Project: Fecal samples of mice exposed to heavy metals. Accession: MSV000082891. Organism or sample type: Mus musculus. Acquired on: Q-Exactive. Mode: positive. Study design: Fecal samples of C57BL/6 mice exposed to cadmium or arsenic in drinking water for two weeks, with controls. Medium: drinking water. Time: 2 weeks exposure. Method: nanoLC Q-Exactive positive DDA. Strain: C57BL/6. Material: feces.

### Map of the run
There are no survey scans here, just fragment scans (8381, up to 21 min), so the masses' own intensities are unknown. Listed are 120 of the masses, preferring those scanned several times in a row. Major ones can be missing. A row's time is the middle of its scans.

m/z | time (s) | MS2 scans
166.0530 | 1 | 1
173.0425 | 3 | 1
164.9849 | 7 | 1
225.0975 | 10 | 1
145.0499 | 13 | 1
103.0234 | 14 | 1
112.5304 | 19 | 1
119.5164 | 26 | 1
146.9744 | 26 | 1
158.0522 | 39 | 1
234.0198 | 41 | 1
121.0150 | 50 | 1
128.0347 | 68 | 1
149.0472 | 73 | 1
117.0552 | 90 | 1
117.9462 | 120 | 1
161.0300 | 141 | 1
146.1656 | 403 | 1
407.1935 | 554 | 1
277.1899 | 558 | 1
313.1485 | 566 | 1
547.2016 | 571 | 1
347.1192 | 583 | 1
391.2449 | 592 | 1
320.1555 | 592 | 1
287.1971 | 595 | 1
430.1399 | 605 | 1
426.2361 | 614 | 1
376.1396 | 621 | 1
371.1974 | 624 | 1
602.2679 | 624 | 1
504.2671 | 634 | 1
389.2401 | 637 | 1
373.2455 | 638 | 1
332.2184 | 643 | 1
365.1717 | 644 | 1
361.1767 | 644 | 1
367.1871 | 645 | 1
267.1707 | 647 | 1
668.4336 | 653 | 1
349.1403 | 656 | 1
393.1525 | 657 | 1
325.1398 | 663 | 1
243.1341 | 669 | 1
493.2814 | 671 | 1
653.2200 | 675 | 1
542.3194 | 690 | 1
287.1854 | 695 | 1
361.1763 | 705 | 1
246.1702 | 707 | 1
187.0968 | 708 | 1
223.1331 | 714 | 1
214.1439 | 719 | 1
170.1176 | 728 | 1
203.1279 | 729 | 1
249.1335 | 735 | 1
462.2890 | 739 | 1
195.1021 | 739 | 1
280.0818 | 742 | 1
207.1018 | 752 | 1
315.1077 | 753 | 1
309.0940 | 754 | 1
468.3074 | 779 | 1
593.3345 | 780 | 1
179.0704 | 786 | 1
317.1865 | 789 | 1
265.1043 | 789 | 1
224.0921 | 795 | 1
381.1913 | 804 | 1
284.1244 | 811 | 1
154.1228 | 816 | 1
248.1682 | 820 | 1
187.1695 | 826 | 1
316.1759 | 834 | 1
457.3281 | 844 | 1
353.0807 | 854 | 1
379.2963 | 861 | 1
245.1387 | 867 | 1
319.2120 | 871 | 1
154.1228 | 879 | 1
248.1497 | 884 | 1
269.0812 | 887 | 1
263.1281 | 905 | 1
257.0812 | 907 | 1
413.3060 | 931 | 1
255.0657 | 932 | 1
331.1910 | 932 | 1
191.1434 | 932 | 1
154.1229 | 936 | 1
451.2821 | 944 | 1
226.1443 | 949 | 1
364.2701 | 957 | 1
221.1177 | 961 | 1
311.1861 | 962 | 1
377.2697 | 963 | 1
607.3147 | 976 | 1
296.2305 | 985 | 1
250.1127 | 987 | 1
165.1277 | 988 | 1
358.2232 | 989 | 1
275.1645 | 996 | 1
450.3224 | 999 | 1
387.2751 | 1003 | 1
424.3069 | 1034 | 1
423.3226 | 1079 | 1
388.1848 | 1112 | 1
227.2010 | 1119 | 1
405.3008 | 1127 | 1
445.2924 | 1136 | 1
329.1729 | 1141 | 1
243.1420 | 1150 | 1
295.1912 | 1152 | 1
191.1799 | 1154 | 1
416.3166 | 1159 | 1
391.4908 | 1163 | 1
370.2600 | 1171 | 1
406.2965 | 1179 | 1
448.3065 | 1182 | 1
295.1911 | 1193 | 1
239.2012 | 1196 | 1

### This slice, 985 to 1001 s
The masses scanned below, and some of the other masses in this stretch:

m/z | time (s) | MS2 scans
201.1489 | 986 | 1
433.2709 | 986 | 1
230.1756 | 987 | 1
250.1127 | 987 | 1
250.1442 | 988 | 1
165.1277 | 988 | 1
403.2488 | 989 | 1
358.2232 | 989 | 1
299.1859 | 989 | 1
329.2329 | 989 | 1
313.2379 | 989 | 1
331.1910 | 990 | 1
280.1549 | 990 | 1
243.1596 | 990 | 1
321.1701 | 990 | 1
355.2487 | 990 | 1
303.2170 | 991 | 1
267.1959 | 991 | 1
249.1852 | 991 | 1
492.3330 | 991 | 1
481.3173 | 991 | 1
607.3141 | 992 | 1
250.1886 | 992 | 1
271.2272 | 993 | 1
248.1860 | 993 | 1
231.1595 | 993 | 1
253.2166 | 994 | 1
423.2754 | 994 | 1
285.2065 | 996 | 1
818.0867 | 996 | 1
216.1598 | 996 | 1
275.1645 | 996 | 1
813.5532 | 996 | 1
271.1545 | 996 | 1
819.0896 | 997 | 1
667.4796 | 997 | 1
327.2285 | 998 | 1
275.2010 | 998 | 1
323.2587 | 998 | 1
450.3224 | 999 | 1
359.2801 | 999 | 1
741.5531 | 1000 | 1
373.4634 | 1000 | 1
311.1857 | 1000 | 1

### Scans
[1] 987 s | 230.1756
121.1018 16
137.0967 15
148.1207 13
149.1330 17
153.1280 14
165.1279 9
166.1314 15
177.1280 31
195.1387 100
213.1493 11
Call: Likely formula C12H20O3 ([M+NH4]+, ion C12H24NO3+). Estimated probability 0.93. Class: Lactones.
Peak formulas, by exact mass:
  213.1493 C12H21O3+ loss of NH3
  195.1387 C12H19O2+ loss of H2O + NH3
  177.1280 C12H17O+ loss of 2 H2O + NH3
  165.1279 C11H17O+
  153.1280 C10H17O+ loss of C2H7NO2
  149.1330 C11H17+
  137.0967 C9H13O+
  121.1018 C9H13+

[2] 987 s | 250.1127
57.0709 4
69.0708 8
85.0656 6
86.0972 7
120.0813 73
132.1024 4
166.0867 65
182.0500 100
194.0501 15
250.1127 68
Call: Likely formula C11H15N5S ([M+H]+, ion C11H16N5S+). Estimated probability 0.81. Class: Imidazopyrimidines.
Peak formulas, by exact mass:
  250.1127 C11H16N5S+ precursor
  194.0501 C7H8N5S+ loss of C4H8
  182.0500 C6H8N5S+ loss of C5H8
  120.0813 C8H10N+
  86.0972 C5H12N+
  69.0708 C5H9+
  57.0709 C4H9+
Structure candidates for C11H15N5S [M+H]+, most likely first:
  N-(3-methylbut-2-enyl)-2-methylsulfanyl-7H-purin-6-amine, CSc1nc(NCC=C(C)C)c2[nH]cnc2n1, p=0.48
  other, p=0.52

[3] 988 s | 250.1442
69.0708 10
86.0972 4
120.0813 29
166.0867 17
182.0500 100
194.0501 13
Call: The ion is C14H20NO3+. A better scan would help confirm this. Much of the strong signal is not assigned to this ion.

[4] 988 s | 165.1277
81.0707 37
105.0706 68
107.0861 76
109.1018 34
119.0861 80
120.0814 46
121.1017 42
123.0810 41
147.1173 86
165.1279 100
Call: Formula only (level 4): ion C11H17O+; adduct uncertain.
Peak formulas, by exact mass:
  165.1279 C11H17O+ precursor
  147.1173 C11H15+ loss of H2O
  123.0810 C8H11O+ loss of C3H6
  121.1017 C9H13+ loss of C2H4O
  119.0861 C9H11+ loss of C2H6O
  109.1018 C8H13+ loss of C3H4O
  107.0861 C8H11+ loss of C3H6O
  105.0706 C8H9+ loss of C3H8O
  81.0707 C6H9+ loss of C5H8O

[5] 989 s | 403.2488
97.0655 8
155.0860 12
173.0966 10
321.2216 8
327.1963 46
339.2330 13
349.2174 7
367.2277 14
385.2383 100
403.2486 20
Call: The ion is C24H35O5+. Estimated probability 1.00. Class: Steroids and steroid derivatives.
Peak formulas, by exact mass:
  403.2486 C24H35O5+ precursor
  385.2383 C24H33O4+ loss of H2O
  367.2277 C24H31O3+ loss of 2 H2O
  349.2174 C24H29O2+ loss of 3 H2O
  339.2330 C23H31O2+ loss of CH2O2 + H2O
  327.1963 C21H27O3+ loss of C3H8O2
  173.0966 C12H13O+
  155.0860 C12H11+
  97.0655 C6H9O+

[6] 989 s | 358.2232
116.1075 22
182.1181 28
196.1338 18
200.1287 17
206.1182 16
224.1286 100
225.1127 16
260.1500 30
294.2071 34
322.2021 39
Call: The ion is C18H32NO6+. Estimated probability 0.96.
Peak formulas, by exact mass:
  322.2021 C18H28NO4+ loss of 2 H2O
  294.2071 C17H28NO3+ loss of CH2O2 + H2O
  260.1500 C12H22NO5+ loss of C6H10O
  225.1127 C12H17O4+
  224.1286 C12H18NO3+
  200.1287 C10H18NO3+
  196.1338 C11H18NO2+
  182.1181 C10H16NO2+
  116.1075 C6H14NO+

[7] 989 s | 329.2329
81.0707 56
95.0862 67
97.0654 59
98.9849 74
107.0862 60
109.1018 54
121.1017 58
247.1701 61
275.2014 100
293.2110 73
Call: The ion is C18H33O5+. Estimated probability 1.00.
Peak formulas, by exact mass:
  275.2014 C18H27O2+ loss of 3 H2O
  247.1701 C16H23O2+
  121.1017 C9H13+
  109.1018 C8H13+
  107.0862 C8H11+
  97.0654 C6H9O+
  95.0862 C7H11+
  81.0707 C6H9+

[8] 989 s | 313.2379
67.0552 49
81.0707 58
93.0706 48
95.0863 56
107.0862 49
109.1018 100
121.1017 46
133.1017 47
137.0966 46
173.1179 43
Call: Level 3: related to FA 18:1;O2, with -H2 (-2.0157 Da). That gives C18H32O4 ([M+H]+). The scaffold is a hypothesis.
Peak formulas, by exact mass:
  137.0966 C9H13O+
  133.1017 C10H13+
  121.1017 C9H13+
  109.1018 C8H13+
  107.0862 C8H11+
  95.0863 C7H11+
  93.0706 C7H9+
  81.0707 C6H9+
  67.0552 C5H7+

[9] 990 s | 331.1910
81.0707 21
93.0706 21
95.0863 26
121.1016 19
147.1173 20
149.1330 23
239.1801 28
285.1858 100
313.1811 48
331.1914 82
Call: Likely formula C20H26O4 ([M+H]+, ion C20H27O4+). Estimated probability 0.72.
Peak formulas, by exact mass:
  331.1914 C20H27O4+ precursor
  313.1811 C20H25O3+ loss of H2O
  285.1858 C19H25O2+ loss of CH2O2
  239.1801 C18H23+ loss of C2H4O4
  149.1330 C11H17+
  147.1173 C11H15+
  121.1016 C9H13+
  95.0863 C7H11+
  93.0706 C7H9+
  81.0707 C6H9+

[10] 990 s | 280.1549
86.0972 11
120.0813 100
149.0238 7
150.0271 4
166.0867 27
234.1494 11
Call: The ion is C15H22NO4+. Estimated probability 1.00. Class: Carboxylic acids and derivatives.
Peak formulas, by exact mass:
  234.1494 C14H20NO2+ loss of CH2O2
  166.0867 C9H12NO2+
  149.0238 C8H5O3+
  120.0813 C8H10N+
  86.0972 C5H12N+

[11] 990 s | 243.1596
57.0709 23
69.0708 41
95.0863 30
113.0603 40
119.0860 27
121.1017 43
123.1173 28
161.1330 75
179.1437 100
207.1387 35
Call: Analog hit: Dodecanedioic acid | O=C(O)CCCCCCCCCCC(=O)O | [M+H]+ | delta +12.0000 | +C. Ion C13H23O4+, neutral C13H22O4. Treat the relationship as a lead only.
Peak formulas, by exact mass:
  207.1387 C13H19O2+ loss of 2 H2O
  179.1437 C12H19O+ loss of CH2O2 + H2O
  161.1330 C12H17+
  123.1173 C9H15+
  121.1017 C9H13+
  119.0860 C9H11+
  113.0603 C6H9O2+
  95.0863 C7H11+
  69.0708 C5H9+
  57.0709 C4H9+

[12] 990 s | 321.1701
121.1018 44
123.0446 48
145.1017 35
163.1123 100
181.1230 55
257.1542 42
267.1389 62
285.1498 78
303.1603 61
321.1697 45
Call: Likely formula C18H24O5 ([M+H]+, ion C18H25O5+). Estimated probability 0.94.
Peak formulas, by exact mass:
  321.1697 C18H25O5+ precursor
  303.1603 C18H23O4+ loss of H2O
  285.1498 C18H21O3+ loss of 2 H2O
  267.1389 C18H19O2+ loss of 3 H2O
  257.1542 C17H21O2+ loss of CH2O2 + H2O
  181.1230 C11H17O2+
  163.1123 C11H15O+
  145.1017 C11H13+
  123.0446 C7H7O2+
  121.1018 C9H13+
Structure candidates for C18H24O5 [M+H]+, most likely first:
  CC12CCC3C(CCC4(O)C(O)C(=O)C=CC34O)C1CCC2=O, p=0.04
  Tricycloalternarene L, CC(CCC(=O)O)C1=CCC2(C)OC3=C(CC12)C(=O)CCC3O, p=0.03
  Tricycloalternarene a, CC(CCC(=O)O)C1=CCC2(C)OC3=C(CC12)C(=O)C(O)CC3, p=0.03
  other, p=0.90

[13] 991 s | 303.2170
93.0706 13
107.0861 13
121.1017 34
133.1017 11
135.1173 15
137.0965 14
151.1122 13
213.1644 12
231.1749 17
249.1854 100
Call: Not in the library, but it fragments like 13,14-dihydro Prostaglandin F1-alpha (CCCCCC(O)CCC1C(O)CC(O)C1CCCCCCC(=O)O) offset by -56.0626 = -C4H8. Likely C16H30O5, observed as [M+H]+. The link is tentative.
Peak formulas, by exact mass:
  249.1854 C16H25O2+ loss of 3 H2O
  231.1749 C16H23O+
  213.1644 C16H21+
  135.1173 C10H15+
  133.1017 C10H13+
  121.1017 C9H13+
  107.0861 C8H11+
  93.0706 C7H9+

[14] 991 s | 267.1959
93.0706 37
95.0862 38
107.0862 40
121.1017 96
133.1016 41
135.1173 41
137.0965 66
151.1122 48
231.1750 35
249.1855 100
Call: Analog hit: FA 18:2;O3 | [M+H-2H2O]+ | delta -26.0157 | -C2H2. Ion formula C16H27O3+. The formula is firmer than the structure.
Peak formulas, by exact mass:
  249.1855 C16H25O2+ loss of H2O
  231.1750 C16H23O+ loss of 2 H2O
  151.1122 C10H15O+
  137.0965 C9H13O+
  135.1173 C10H15+
  133.1016 C10H13+
  121.1017 C9H13+
  107.0862 C8H11+
  95.0862 C7H11+
  93.0706 C7H9+

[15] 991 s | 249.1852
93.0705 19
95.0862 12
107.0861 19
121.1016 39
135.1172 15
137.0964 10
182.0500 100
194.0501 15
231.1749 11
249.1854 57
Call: The ion is C16H25O2+. Estimated probability 1.00.
Peak formulas, by exact mass:
  249.1854 C16H25O2+ precursor
  231.1749 C16H23O+ loss of H2O
  137.0964 C9H13O+
  135.1172 C10H15+
  121.1016 C9H13+
  107.0861 C8H11+
  95.0862 C7H11+
  93.0705 C7H9+

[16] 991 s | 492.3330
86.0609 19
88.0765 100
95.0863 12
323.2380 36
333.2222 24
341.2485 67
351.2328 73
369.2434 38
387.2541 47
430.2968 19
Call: The ion is C28H46NO6+. Estimated probability 0.97. Class: Steroids and steroid derivatives.
Peak formulas, by exact mass:
  430.2968 C26H40NO4+ loss of C2H6O2
  387.2541 C24H35O4+
  341.2485 C23H33O2+
  95.0863 C7H11+

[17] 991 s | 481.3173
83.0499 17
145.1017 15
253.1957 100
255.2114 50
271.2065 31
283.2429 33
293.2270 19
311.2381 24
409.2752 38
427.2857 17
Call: Likely formula C27H44O7 ([M+H]+, ion C27H45O7+). Estimated probability 0.82. Class: Steroids and steroid derivatives.
Peak formulas, by exact mass:
  427.2857 C27H39O4+ loss of 3 H2O
  409.2752 C27H37O3+
  283.2429 C21H31+
  271.2065 C19H27O+
  255.2114 C19H27+
  253.1957 C19H25+
  145.1017 C11H13+
  83.0499 C5H7O+

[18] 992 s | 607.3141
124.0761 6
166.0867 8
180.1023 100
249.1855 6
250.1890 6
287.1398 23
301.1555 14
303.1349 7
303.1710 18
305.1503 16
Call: Best ion formula, uncertain: C33H43N4O7+. Estimated probability 0.82. Class: Tetrapyrroles and derivatives.
Peak formulas, by exact mass:
  305.1503 C16H21N2O4+
  303.1710 C17H23N2O3+
  303.1349 C16H19N2O4+
  301.1555 C17H21N2O3+
  287.1398 C16H19N2O3+
  249.1855 C16H25O2+
  180.1023 C10H14NO2+
  166.0867 C9H12NO2+
  124.0761 C7H10NO+

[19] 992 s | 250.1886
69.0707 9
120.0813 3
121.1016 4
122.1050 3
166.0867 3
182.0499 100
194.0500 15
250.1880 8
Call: The ion is C16H25O2+. The selected precursor is its M+1 isotope peak.

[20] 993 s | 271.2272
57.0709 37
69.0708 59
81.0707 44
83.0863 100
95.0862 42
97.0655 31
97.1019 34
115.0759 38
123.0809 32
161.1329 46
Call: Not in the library, but it fragments like FA 14:1 offset by +44.0262 = +C2H4O. That gives C16H30O3 ([M+H]+). Treat the relationship as a lead only.
Peak formulas, by exact mass:
  123.0809 C8H11O+
  115.0759 C6H11O2+
  97.1019 C7H13+
  97.0655 C6H9O+
  95.0862 C7H11+
  83.0863 C6H11+
  81.0707 C6H9+
  69.0708 C5H9+
  57.0709 C4H9+

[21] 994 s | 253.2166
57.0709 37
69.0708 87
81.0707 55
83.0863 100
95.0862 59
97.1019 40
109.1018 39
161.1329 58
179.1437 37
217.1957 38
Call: Elutes with scan 20, and together they fit one molecule, C16H30O3, as [M+H]+ there and [M+H-H2O]+ here. That would make the ion C16H29O2+.
Peak formulas, by exact mass:
  217.1957 C16H25+ loss of 2 H2O
  179.1437 C12H19O+ loss of C4H10O
  109.1018 C8H13+
  97.1019 C7H13+
  95.0862 C7H11+
  83.0863 C6H11+
  81.0707 C6H9+
  69.0708 C5H9+
  57.0709 C4H9+

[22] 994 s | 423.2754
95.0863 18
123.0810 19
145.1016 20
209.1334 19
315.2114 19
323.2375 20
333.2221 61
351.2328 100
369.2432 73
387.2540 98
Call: Likely formula C24H38O6 ([M+H]+, ion C24H39O6+). Estimated probability 0.85. Class: Steroids and steroid derivatives.
Peak formulas, by exact mass:
  387.2540 C24H35O4+ loss of 2 H2O
  369.2432 C24H33O3+ loss of 3 H2O
  351.2328 C24H31O2+
  333.2221 C24H29O+
  323.2375 C23H31O+
  209.1334 C16H17+
  145.1016 C11H13+
  123.0810 C8H11O+
  95.0863 C7H11+
Structure candidates for C24H38O6 [M+H]+, most likely first:
  CC(CCC(=O)O)C1CCC2C3C(O)CC4CC(O)CCC4(C)C3C(=O)C(O)C12C, p=0.16
  CC(CCC(=O)O)C1CCC2C3C(=O)C(O)C4CC(O)CCC4(C)C3CC(O)C12C, p=0.13
  other, p=0.71

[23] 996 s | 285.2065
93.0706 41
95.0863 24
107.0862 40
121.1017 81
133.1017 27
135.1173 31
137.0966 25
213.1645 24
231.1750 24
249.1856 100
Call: Appears at about the same time as scan 13, and the two masses fit one molecule, C16H30O5, as [M+H]+ there and [M+H-H2O]+ here. That would make the ion C16H29O4+.
Peak formulas, by exact mass:
  249.1856 C16H25O2+ loss of 2 H2O
  231.1750 C16H23O+ loss of 3 H2O
  213.1645 C16H21+
  137.0966 C9H13O+
  135.1173 C10H15+
  133.1017 C10H13+
  121.1017 C9H13+
  107.0862 C8H11+
  95.0863 C7H11+
  93.0706 C7H9+

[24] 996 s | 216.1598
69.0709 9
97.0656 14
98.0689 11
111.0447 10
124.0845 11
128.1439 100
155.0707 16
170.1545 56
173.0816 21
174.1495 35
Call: [M+H]+ of C11H21NO3; a weak lead is 2-acetamidononanoic acid, CCCCCCCC(NC(C)=O)C(=O)O or something close to it. Estimated probability 0.51. Class: Carboxylic acids and derivatives.
Peak formulas, by exact mass:
  174.1495 C9H20NO2+ loss of C2H2O
  170.1545 C10H20NO+ loss of CH2O2
  128.1439 C8H18N+ loss of C3H4O3
  111.0447 C6H7O2+
  97.0656 C6H9O+
  69.0709 C5H9+
Structure candidates for C11H21NO3 [M+H]+, most likely first:
  2-acetamidononanoic acid, CCCCCCCC(NC(C)=O)C(=O)O, p=0.27
  other, p=0.73

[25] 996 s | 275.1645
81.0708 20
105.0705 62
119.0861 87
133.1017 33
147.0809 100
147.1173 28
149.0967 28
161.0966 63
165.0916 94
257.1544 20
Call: The ion is C17H23O3+. Estimated probability 0.98.
Peak formulas, by exact mass:
  257.1544 C17H21O2+ loss of H2O
  165.0916 C10H13O2+
  161.0966 C11H13O+
  149.0967 C10H13O+
  147.1173 C11H15+
  147.0809 C10H11O+
  133.1017 C10H13+
  119.0861 C9H11+
  105.0705 C8H9+
  81.0708 C6H9+

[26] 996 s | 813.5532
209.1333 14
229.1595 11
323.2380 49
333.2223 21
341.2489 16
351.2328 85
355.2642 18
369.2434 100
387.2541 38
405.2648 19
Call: Best ion formula, uncertain: C48H77O10+. Estimated probability 0.53.
Peak formulas, by exact mass:
  405.2648 C24H37O5+
  387.2541 C24H35O4+
  369.2434 C24H33O3+
  355.2642 C24H35O2+
  351.2328 C24H31O2+
  341.2489 C23H33O2+
  333.2223 C24H29O+
  323.2380 C23H31O+
  229.1595 C16H21O+
  209.1333 C16H17+

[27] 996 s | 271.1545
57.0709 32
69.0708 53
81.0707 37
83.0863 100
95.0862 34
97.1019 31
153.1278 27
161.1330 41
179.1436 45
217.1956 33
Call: Likely formula C14H22O5 ([M+H]+, ion C14H23O5+). Estimated probability 0.84.
Peak formulas, by exact mass:
  179.1436 C12H19O+ loss of C2H4O4
  161.1330 C12H17+
  153.1278 C10H17O+
  97.1019 C7H13+
  95.0862 C7H11+
  83.0863 C6H11+
  81.0707 C6H9+
  69.0708 C5H9+
  57.0709 C4H9+

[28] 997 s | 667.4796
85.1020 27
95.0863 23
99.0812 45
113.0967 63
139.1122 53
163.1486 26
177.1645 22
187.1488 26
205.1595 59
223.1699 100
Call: Tentative formulas, best first: C38H67O9+, score 0.83. If right, neutral C38H66O9, [M+H]+. If C38H67O9+: fragment formulas: 223.1699 C14H23O2+, 205.1595 C14H21O+, 187.1488 C14H19+, 177.1645 C13H21+, 163.1486 C12H19+, 139.1122 C9H15O+, 113.0967 C7H13O+, 99.0812 C6H11O+, 95.0863 C7H11+, 85.1020 C6H13+. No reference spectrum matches.

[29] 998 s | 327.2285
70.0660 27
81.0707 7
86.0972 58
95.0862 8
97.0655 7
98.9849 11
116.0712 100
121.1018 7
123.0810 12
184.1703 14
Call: Likely formula C17H30N2O4 ([M+H]+, ion C17H31N2O4+). Estimated probability 1.00. Class: Carboxylic acids and derivatives.
Peak formulas, by exact mass:
  184.1703 C11H22NO+
  123.0810 C8H11O+
  121.1018 C9H13+
  116.0712 C5H10NO2+
  97.0655 C6H9O+
  95.0862 C7H11+
  86.0972 C5H12N+
  81.0707 C6H9+
  70.0660 C4H8N+

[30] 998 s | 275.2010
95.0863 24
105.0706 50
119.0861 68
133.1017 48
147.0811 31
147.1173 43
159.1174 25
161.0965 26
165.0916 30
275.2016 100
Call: The ion is C18H27O2+. Estimated probability 1.00. Class: Fatty Acyls.
Peak formulas, by exact mass:
  275.2016 C18H27O2+ precursor
  165.0916 C10H13O2+
  161.0965 C11H13O+
  159.1174 C12H15+
  147.1173 C11H15+
  147.0811 C10H11O+
  133.1017 C10H13+
  119.0861 C9H11+
  105.0706 C8H9+
  95.0863 C7H11+

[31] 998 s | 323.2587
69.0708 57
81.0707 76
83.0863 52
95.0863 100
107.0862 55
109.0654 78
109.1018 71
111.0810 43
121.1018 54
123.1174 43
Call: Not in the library, but it fragments like FA 20:4 offset by +18.0106 = +H2O. That gives C20H35O3+. Most simply water added: a hydrated form, or a less dehydrated ion of the same compound, position undetermined. The formula is firmer than the structure.
Peak formulas, by exact mass:
  123.1174 C9H15+
  121.1018 C9H13+
  111.0810 C7H11O+
  109.1018 C8H13+
  109.0654 C7H9O+
  107.0862 C8H11+
  95.0863 C7H11+
  83.0863 C6H11+
  81.0707 C6H9+
  69.0708 C5H9+

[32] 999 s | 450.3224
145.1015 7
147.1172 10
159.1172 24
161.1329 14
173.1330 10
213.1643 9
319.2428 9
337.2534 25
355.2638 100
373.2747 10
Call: The ion is C26H44NO5+. Estimated probability 0.97. Class: Steroids and steroid derivatives.
Peak formulas, by exact mass:
  373.2747 C24H37O3+ loss of C2H7NO2
  355.2638 C24H35O2+
  337.2534 C24H33O+
  319.2428 C24H31+
  213.1643 C16H21+
  173.1330 C13H17+
  161.1329 C12H17+
  159.1172 C12H15+
  147.1172 C11H15+
  145.1015 C11H13+

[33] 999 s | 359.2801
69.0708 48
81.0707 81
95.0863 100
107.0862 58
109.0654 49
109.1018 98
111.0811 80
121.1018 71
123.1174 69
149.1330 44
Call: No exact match. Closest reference: FA 18:1;O2 ([M+H]+ 315.2530), shifted by +44.0262 (+C2H4O). Formula C20H38O5, [M+H]+. The formula is firmer than the structure.
Peak formulas, by exact mass:
  149.1330 C11H17+
  123.1174 C9H15+
  121.1018 C9H13+
  111.0811 C7H11O+
  109.1018 C8H13+
  107.0862 C8H11+
  95.0863 C7H11+
  81.0707 C6H9+
  69.0708 C5H9+

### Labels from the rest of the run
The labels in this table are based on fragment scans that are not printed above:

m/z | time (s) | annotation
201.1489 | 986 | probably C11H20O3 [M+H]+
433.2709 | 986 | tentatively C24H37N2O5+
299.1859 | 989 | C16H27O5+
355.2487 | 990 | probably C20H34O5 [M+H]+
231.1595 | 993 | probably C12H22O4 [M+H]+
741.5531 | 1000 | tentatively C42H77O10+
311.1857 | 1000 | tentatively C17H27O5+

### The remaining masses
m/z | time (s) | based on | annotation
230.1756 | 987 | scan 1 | probably C12H20O3 [M+NH4]+
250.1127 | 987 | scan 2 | probably C11H15N5S [M+H]+
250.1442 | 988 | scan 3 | probably C14H20NO3+ (the spectrum may be mixed)
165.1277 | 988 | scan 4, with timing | probably [M+H-2H2O]+ of the molecule that gives 201.1489 (C11H20O3)
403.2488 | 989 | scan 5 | C24H35O5+
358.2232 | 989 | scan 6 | C18H32NO6+
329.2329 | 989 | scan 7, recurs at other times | C18H33O5+ (perhaps background, or a peak's tail)
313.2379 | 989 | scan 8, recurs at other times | probably C18H32O4 [M+H]+ (perhaps background, or a peak's tail)
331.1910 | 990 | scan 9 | probably C20H26O4 [M+H]+
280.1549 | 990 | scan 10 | C15H22NO4+
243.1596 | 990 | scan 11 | probably C13H22O4 [M+H]+
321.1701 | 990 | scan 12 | probably C18H24O5 [M+H]+
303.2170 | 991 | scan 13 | probably C16H30O5 [M+H]+
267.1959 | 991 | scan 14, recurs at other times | C16H27O3+ (perhaps background, or a peak's tail)
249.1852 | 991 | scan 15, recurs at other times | C16H25O2+ (perhaps background, or a peak's tail)
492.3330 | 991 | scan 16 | C28H46NO6+
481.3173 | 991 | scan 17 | probably C27H44O7 [M+H]+
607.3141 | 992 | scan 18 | tentatively C33H43N4O7+
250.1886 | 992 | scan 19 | perhaps an isotope peak of C16H25O2+
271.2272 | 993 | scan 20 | probably C16H30O3 [M+H]+
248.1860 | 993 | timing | probably [M+NH4]+ of the molecule that gives 231.1595 (C12H22O4)
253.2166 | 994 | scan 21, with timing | probably [M+H-H2O]+ of the molecule that gives 271.2272 (C16H30O3)
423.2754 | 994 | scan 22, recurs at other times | probably C24H38O6 [M+H]+ (perhaps background, or a peak's tail)
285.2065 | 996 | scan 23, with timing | probably [M+H-H2O]+ of the molecule that gives 303.2170 (C16H30O5)
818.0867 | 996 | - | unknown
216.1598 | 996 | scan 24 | tentatively 2-acetamidononanoic acid or an isomer, C11H21NO3 [M+H]+
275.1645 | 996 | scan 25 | C17H23O3+
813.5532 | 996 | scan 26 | tentatively C48H77O10+
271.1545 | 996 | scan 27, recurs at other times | probably C14H22O5 [M+H]+ (perhaps background, or a peak's tail)
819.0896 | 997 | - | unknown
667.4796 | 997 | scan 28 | unknown
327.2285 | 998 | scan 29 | probably C17H30N2O4 [M+H]+
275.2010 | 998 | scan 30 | C18H27O2+
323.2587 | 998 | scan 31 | C20H35O3+
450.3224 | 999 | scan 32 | C26H44NO5+
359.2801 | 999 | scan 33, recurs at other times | probably C20H38O5 [M+H]+ (perhaps background, or a peak's tail)
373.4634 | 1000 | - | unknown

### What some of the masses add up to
- At 986 s, 2 masses probably come from one molecule, C11H20O3: 201.1489 [M+H]+ and 165.1277 [M+H-2H2O]+.
- At 991 s, 2 masses probably come from one molecule, C16H30O5: 303.2170 [M+H]+ and 285.2065 [M+H-H2O]+.
- At 993 s, 2 masses probably come from one molecule, C16H30O3: 271.2272 [M+H]+ and 253.2166 [M+H-H2O]+.
- At 993 s, 2 masses probably come from one molecule, C12H22O4: 231.1595 [M+H]+ and 248.1860 [M+NH4]+.